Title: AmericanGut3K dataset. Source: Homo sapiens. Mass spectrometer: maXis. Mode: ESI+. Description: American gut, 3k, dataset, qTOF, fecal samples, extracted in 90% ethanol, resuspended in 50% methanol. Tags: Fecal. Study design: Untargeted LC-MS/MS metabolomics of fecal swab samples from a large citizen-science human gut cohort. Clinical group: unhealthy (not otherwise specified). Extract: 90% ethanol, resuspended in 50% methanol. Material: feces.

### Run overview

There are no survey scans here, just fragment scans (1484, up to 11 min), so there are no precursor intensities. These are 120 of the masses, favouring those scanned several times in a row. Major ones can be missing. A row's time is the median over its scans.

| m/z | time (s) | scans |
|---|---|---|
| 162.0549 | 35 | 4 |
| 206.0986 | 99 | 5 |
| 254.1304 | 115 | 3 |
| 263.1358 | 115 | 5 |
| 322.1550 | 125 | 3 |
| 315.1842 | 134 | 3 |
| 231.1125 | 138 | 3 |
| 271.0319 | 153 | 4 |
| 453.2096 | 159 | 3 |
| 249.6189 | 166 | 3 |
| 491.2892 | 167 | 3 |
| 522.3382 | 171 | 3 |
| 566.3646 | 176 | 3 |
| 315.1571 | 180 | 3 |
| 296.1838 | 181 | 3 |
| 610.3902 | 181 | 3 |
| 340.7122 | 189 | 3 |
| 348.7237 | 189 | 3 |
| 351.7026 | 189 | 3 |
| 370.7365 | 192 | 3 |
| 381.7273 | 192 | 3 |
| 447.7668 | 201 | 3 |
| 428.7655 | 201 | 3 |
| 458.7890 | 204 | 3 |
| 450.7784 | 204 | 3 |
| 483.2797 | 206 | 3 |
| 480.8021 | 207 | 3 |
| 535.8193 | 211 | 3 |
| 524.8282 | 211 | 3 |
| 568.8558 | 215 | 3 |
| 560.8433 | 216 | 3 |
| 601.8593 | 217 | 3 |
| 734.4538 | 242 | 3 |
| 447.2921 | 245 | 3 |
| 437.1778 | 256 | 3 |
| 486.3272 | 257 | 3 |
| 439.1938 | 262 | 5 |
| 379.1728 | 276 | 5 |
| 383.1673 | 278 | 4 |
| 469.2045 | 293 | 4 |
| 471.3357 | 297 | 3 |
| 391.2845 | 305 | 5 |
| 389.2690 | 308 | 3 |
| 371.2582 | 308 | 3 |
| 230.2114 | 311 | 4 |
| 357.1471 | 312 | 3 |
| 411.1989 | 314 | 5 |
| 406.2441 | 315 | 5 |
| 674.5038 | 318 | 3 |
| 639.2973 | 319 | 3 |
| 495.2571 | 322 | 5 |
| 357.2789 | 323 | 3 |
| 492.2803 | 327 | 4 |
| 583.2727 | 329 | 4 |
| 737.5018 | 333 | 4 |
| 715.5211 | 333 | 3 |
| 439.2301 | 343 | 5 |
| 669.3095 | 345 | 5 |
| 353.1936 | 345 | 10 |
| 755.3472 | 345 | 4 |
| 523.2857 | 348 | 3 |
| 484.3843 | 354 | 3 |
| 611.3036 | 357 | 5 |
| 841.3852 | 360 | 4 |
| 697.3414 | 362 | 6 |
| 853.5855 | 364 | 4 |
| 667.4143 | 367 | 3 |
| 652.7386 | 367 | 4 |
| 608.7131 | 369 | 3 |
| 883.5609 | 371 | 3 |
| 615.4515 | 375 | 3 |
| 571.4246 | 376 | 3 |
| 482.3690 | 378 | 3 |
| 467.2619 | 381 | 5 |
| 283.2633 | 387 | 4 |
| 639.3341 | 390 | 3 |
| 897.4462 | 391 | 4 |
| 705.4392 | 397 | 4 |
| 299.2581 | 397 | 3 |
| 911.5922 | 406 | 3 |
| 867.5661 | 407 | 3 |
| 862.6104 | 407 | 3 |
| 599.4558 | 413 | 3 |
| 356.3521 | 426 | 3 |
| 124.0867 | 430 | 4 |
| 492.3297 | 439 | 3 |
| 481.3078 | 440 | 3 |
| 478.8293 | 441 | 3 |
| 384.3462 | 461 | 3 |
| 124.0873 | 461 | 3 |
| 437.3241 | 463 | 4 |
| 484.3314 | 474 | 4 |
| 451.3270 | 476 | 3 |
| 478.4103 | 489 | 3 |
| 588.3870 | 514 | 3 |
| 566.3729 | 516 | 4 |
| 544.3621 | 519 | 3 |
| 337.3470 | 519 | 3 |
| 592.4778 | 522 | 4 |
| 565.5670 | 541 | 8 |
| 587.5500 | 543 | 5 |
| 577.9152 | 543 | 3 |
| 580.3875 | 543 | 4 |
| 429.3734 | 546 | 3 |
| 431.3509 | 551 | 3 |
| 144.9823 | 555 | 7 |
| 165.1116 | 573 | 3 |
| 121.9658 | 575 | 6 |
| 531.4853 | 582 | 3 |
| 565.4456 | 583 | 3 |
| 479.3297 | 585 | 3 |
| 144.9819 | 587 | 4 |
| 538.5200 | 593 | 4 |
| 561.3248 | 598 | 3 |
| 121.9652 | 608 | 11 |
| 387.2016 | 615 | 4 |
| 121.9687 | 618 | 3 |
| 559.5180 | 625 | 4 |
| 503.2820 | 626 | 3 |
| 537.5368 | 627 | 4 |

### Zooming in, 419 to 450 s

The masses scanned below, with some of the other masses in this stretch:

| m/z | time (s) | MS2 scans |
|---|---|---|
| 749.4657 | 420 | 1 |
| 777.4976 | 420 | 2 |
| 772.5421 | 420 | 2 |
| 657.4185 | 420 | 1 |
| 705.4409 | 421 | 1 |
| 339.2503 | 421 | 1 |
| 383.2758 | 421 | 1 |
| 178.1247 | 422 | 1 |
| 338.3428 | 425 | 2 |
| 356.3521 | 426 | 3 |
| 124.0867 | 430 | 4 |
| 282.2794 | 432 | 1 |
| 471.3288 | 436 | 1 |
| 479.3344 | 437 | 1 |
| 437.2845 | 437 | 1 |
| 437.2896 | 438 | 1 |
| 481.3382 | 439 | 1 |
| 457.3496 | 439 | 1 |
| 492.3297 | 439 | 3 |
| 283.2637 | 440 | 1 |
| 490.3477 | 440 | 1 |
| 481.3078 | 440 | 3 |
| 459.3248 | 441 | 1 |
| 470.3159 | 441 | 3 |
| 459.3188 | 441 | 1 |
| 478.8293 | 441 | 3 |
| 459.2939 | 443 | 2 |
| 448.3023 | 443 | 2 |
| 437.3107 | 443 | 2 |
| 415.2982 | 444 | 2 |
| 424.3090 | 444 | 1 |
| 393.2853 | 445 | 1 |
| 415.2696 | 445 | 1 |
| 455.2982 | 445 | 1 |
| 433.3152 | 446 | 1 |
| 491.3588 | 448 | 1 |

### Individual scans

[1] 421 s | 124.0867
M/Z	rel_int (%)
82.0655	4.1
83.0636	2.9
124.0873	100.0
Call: The ion is C6H10N3+. Confidence 1.00. Class: Diazines.
Assigned peaks: m/z 82.0655 C5H8N+ loss of CH2N2; m/z 124.0873 precursor

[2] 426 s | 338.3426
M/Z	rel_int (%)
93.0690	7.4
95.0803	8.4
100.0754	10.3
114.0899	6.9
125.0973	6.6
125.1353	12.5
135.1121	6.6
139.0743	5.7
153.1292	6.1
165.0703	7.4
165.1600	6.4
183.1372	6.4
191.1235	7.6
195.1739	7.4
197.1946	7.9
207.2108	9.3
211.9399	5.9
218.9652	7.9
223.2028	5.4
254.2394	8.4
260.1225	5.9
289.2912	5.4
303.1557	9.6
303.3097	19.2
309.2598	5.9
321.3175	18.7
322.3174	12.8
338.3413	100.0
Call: Ion formula probably C22H44NO+.

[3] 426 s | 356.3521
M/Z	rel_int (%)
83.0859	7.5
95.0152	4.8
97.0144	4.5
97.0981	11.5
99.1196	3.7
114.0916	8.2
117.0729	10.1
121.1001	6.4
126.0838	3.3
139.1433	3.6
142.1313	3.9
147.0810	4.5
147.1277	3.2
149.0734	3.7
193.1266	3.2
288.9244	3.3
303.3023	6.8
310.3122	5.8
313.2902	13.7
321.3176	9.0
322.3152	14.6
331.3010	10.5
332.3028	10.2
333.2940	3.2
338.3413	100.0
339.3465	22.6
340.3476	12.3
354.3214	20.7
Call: Ion C22H46NO2+, likely [M+H]+ of C22H45NO2; structure open.

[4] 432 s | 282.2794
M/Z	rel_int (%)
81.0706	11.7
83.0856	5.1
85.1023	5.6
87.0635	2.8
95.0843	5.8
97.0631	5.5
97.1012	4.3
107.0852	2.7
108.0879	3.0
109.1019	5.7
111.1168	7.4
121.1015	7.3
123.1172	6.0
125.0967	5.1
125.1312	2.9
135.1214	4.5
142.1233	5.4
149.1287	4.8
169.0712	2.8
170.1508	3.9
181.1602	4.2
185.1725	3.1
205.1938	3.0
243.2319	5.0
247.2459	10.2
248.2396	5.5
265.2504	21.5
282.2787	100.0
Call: A weak lead: FA 18:1 amide, C18H35NO, [M+H]+.

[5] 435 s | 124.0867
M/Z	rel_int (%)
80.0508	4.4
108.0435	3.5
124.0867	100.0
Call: The ion is C6H10N3+. This scan alone may not settle the call.

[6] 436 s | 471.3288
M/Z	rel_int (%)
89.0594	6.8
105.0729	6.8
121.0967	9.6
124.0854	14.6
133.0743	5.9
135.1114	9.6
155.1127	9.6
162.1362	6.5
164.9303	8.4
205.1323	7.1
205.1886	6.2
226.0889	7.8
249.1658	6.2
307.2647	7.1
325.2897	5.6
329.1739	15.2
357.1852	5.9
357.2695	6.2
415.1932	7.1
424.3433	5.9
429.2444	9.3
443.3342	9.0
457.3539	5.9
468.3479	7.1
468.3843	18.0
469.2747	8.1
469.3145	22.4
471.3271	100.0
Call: Ion formula probably C24H48NaO7+. Another ion of the same compound would help confirm this.

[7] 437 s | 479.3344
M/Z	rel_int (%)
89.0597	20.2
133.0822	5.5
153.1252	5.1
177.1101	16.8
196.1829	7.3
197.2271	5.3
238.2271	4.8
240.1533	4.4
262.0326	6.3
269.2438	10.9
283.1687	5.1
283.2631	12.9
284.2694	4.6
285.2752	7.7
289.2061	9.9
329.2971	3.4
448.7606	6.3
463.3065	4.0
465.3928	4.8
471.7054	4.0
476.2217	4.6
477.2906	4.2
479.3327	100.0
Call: Ion formula probably C31H44NO3+. The selected precursor is its M+1 isotope peak.

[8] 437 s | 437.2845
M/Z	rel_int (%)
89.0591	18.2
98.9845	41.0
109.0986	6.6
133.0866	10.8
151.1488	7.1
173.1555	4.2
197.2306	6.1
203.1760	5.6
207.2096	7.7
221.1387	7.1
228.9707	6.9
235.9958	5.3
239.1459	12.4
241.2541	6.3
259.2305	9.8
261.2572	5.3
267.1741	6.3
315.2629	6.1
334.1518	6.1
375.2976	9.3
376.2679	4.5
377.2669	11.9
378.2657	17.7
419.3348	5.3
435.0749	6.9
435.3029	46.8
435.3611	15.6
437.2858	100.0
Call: Ion formula probably C23H42NaO6+. This scan alone may not settle the call.

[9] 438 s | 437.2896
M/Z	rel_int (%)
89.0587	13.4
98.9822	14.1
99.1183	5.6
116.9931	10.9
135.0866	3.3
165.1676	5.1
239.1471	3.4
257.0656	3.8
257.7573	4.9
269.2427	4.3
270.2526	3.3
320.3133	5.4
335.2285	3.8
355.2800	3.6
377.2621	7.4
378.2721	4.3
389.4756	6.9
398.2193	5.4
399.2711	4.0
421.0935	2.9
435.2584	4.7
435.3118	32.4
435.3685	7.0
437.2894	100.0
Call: Ion formula probably C25H41O6+. This scan alone may not settle the call.

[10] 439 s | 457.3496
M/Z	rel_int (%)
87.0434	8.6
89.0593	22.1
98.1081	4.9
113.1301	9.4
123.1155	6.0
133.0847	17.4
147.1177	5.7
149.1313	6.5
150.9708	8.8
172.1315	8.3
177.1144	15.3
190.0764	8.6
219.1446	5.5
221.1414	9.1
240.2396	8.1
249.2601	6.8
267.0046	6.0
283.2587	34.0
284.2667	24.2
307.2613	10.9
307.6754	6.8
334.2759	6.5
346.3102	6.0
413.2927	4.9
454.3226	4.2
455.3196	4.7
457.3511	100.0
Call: Ion formula probably C26H49O6+. This scan alone may not settle the call.

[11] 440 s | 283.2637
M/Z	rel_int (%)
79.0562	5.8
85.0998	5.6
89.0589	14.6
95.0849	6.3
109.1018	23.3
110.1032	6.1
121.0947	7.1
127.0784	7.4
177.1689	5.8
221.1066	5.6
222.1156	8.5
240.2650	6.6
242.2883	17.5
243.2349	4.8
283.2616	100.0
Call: Ion C18H35O2+, likely [M+H]+ of C18H34O2; structure open.

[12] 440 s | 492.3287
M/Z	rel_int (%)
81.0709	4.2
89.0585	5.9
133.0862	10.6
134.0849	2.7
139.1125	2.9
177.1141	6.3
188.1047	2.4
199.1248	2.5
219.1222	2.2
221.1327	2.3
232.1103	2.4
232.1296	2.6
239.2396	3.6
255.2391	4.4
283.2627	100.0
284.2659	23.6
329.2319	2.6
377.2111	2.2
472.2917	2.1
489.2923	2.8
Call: Ion formula probably C28H46NO6+. This scan alone may not settle the call. Confidence 0.73.
Assigned peaks: m/z 283.2627 C18H35O2+

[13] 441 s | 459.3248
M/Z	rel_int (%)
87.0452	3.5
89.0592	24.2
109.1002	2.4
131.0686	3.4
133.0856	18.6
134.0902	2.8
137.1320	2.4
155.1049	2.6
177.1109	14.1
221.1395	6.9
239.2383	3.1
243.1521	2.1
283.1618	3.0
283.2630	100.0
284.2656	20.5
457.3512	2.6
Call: Ion formula probably C27H43N2O4+. This scan alone may not settle the call. Confidence 0.59.
Assigned peaks: m/z 283.2630 C18H35O2+

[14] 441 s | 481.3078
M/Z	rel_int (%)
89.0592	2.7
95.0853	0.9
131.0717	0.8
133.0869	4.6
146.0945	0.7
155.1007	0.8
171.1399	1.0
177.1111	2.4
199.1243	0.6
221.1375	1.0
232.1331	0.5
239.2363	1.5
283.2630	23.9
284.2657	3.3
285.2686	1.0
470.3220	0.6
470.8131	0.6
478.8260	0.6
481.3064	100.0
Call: Ion formula probably C29H46KO3+. Another ion of the same compound would help confirm this. Confidence 0.62.
Assigned peaks: m/z 239.2363 C16H31O+; m/z 283.2630 C18H35O2+; m/z 481.3064 precursor

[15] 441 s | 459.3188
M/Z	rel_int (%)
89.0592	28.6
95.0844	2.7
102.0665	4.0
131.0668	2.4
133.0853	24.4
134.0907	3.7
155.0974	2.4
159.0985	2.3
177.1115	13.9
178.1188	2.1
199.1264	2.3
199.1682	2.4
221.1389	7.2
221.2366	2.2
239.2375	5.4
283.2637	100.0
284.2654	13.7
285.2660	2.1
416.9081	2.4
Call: Ion formula probably C27H43N2O4+. This scan alone may not settle the call. Confidence 0.60.
Assigned peaks: m/z 239.2375 C16H31O+; m/z 283.2637 C18H35O2+

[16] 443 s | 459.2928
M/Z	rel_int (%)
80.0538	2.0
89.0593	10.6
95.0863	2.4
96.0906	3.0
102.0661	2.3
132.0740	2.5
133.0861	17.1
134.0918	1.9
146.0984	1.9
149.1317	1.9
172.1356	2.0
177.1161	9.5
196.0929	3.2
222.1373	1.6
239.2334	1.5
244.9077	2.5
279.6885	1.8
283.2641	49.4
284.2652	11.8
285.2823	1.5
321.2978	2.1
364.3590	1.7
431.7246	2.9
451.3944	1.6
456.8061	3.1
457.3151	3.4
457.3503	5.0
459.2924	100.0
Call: Ion formula probably C24H43O8+. This scan alone may not settle the call. Confidence 0.77.
Assigned peaks: m/z 89.0593 C4H9O2+; m/z 95.0863 C7H11+; m/z 283.2641 C18H35O2+; m/z 459.2924 precursor

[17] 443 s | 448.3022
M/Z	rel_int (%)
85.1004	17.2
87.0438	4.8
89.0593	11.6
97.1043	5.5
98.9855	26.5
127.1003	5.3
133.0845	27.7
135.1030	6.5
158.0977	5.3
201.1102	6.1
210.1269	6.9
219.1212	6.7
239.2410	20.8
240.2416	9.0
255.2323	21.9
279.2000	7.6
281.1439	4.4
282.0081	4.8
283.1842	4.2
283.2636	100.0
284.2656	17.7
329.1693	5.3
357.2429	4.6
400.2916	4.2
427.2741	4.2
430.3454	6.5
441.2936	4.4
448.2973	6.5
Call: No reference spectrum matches. Formula: undetermined. Small ions: 89.0593 C4H9O2+, 85.1004 C6H13+.

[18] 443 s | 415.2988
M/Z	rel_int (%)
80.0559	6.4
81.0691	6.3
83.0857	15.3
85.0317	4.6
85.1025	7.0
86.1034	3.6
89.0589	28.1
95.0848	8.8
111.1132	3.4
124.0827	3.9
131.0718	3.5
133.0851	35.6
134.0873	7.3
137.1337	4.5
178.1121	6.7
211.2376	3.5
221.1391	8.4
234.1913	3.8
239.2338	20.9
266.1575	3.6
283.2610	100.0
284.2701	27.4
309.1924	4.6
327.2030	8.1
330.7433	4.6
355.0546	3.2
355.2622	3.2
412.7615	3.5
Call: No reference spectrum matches. Formula: undetermined. Small ions: 95.0848 C7H11+, 89.0589 C4H9O2+, 83.0857 C6H11+, 81.0691 C6H9+.

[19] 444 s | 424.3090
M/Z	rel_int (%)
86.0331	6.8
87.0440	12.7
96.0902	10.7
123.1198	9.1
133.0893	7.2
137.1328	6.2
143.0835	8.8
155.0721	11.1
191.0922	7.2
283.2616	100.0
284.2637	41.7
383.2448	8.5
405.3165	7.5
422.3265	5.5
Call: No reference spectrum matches. Formula: undetermined. Small ions: 137.1328 C10H17+, 87.0440 C4H7O2+.

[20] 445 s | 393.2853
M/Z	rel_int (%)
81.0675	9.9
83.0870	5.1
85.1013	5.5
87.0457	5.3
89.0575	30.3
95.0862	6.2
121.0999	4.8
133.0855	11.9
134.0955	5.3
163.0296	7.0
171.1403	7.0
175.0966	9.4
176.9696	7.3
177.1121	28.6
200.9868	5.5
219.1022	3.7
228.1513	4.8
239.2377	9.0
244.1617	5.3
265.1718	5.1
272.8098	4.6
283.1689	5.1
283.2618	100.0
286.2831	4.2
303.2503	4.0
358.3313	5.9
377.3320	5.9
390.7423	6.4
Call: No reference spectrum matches. Formula: undetermined. Small ions: 134.0955 C9H12N+, 95.0862 C7H11+, 85.1013 C6H13+.

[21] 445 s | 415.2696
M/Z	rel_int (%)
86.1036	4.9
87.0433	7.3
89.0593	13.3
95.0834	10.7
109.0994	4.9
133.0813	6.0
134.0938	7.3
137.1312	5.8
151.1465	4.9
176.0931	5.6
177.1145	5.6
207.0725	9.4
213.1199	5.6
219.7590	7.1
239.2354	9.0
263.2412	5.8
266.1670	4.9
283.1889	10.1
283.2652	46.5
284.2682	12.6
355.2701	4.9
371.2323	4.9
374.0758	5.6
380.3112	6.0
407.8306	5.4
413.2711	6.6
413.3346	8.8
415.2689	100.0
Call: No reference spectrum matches. Formula: undetermined. Mass differences fit C6H8O6 to 239.2354. Small ions: 89.0593 C4H9O2+, 87.0433 C4H7O2+.

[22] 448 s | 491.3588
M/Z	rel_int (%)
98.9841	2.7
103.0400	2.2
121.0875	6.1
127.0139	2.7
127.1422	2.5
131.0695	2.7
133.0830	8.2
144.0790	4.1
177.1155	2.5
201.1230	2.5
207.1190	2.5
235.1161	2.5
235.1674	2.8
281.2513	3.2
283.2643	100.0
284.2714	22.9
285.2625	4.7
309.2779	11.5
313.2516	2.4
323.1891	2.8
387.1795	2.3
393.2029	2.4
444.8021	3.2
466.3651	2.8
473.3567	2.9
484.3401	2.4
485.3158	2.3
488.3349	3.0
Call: Likely CCCCCCCCCCCCCCCC(=O)OCCOCCOCCOCCOCC(=O)O or a close isomer (C26H50O8, [M+H]+). Confidence 0.75.
Assigned peaks: m/z 283.2643 C18H35O2+; m/z 309.2779 C20H37O2+

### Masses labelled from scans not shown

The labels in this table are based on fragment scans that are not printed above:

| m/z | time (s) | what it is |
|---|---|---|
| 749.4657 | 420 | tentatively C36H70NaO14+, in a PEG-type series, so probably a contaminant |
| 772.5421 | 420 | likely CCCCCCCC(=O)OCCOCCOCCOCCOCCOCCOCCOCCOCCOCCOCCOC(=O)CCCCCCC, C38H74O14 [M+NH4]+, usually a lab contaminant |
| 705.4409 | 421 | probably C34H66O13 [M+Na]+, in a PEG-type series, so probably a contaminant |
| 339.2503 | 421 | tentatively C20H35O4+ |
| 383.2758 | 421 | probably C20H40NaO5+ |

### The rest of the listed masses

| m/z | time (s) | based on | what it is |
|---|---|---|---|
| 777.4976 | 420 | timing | probably [M+Na]+ of the molecule that gives 772.5421 (C38H74O14), usually a lab contaminant |
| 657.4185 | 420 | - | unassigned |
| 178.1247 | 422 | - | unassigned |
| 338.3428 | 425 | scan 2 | tentatively C22H44NO+ |
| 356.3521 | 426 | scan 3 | probably C22H45NO2 [M+H]+ |
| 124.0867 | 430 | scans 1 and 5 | C6H10N3+ |
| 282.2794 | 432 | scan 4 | tentatively FA 18:1 amide, C18H35NO [M+H]+, usually a lab contaminant |
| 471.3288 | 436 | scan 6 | tentatively C24H48NaO7+ |
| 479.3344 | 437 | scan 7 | perhaps an isotope peak of C31H44NO3+ |
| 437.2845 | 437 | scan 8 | tentatively C23H42NaO6+ |
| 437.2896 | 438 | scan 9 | tentatively C25H41O6+ |
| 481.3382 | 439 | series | likely an ethoxylated polymer, in a series with steps of C2H4O |
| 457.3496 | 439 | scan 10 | tentatively C26H49O6+ |
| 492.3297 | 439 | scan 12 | tentatively C28H46NO6+ |
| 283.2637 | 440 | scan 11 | probably C18H34O2 [M+H]+ |
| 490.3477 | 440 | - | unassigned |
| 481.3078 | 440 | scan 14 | tentatively C29H46KO3+ |
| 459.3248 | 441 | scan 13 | tentatively C27H43N2O4+ |
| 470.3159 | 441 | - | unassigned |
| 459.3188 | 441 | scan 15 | tentatively C27H43N2O4+ |
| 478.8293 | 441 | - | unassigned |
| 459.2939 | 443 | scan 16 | tentatively C24H43O8+ |
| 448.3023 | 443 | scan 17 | unassigned |
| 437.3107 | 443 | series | likely an ethoxylated polymer, in a series with steps of C2H4O |
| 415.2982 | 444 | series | likely an ethoxylated polymer, in a series with steps of C2H4O |
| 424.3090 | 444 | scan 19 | unassigned |
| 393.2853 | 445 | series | likely an ethoxylated polymer, in a series with steps of C2H4O |
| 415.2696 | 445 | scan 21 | unassigned |
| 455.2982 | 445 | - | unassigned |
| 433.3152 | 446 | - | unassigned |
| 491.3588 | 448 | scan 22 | likely CCCCCCCCCCCCCCCC(=O)OCCOCCOCCOCCOCC(=O)O or an isomer, C26H50O8 [M+H]+, usually a lab contaminant |

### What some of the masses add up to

- At 420 s, 2 masses probably come from one molecule, likely CCCCCCCC(=O)OCCOCCOCCOCCOCCOCCOCCOCCOCCOCCOCCOC(=O)CCCCCCC (C38H74O14), usually a lab contaminant: 772.5421 [M+NH4]+ and 777.4976 [M+Na]+.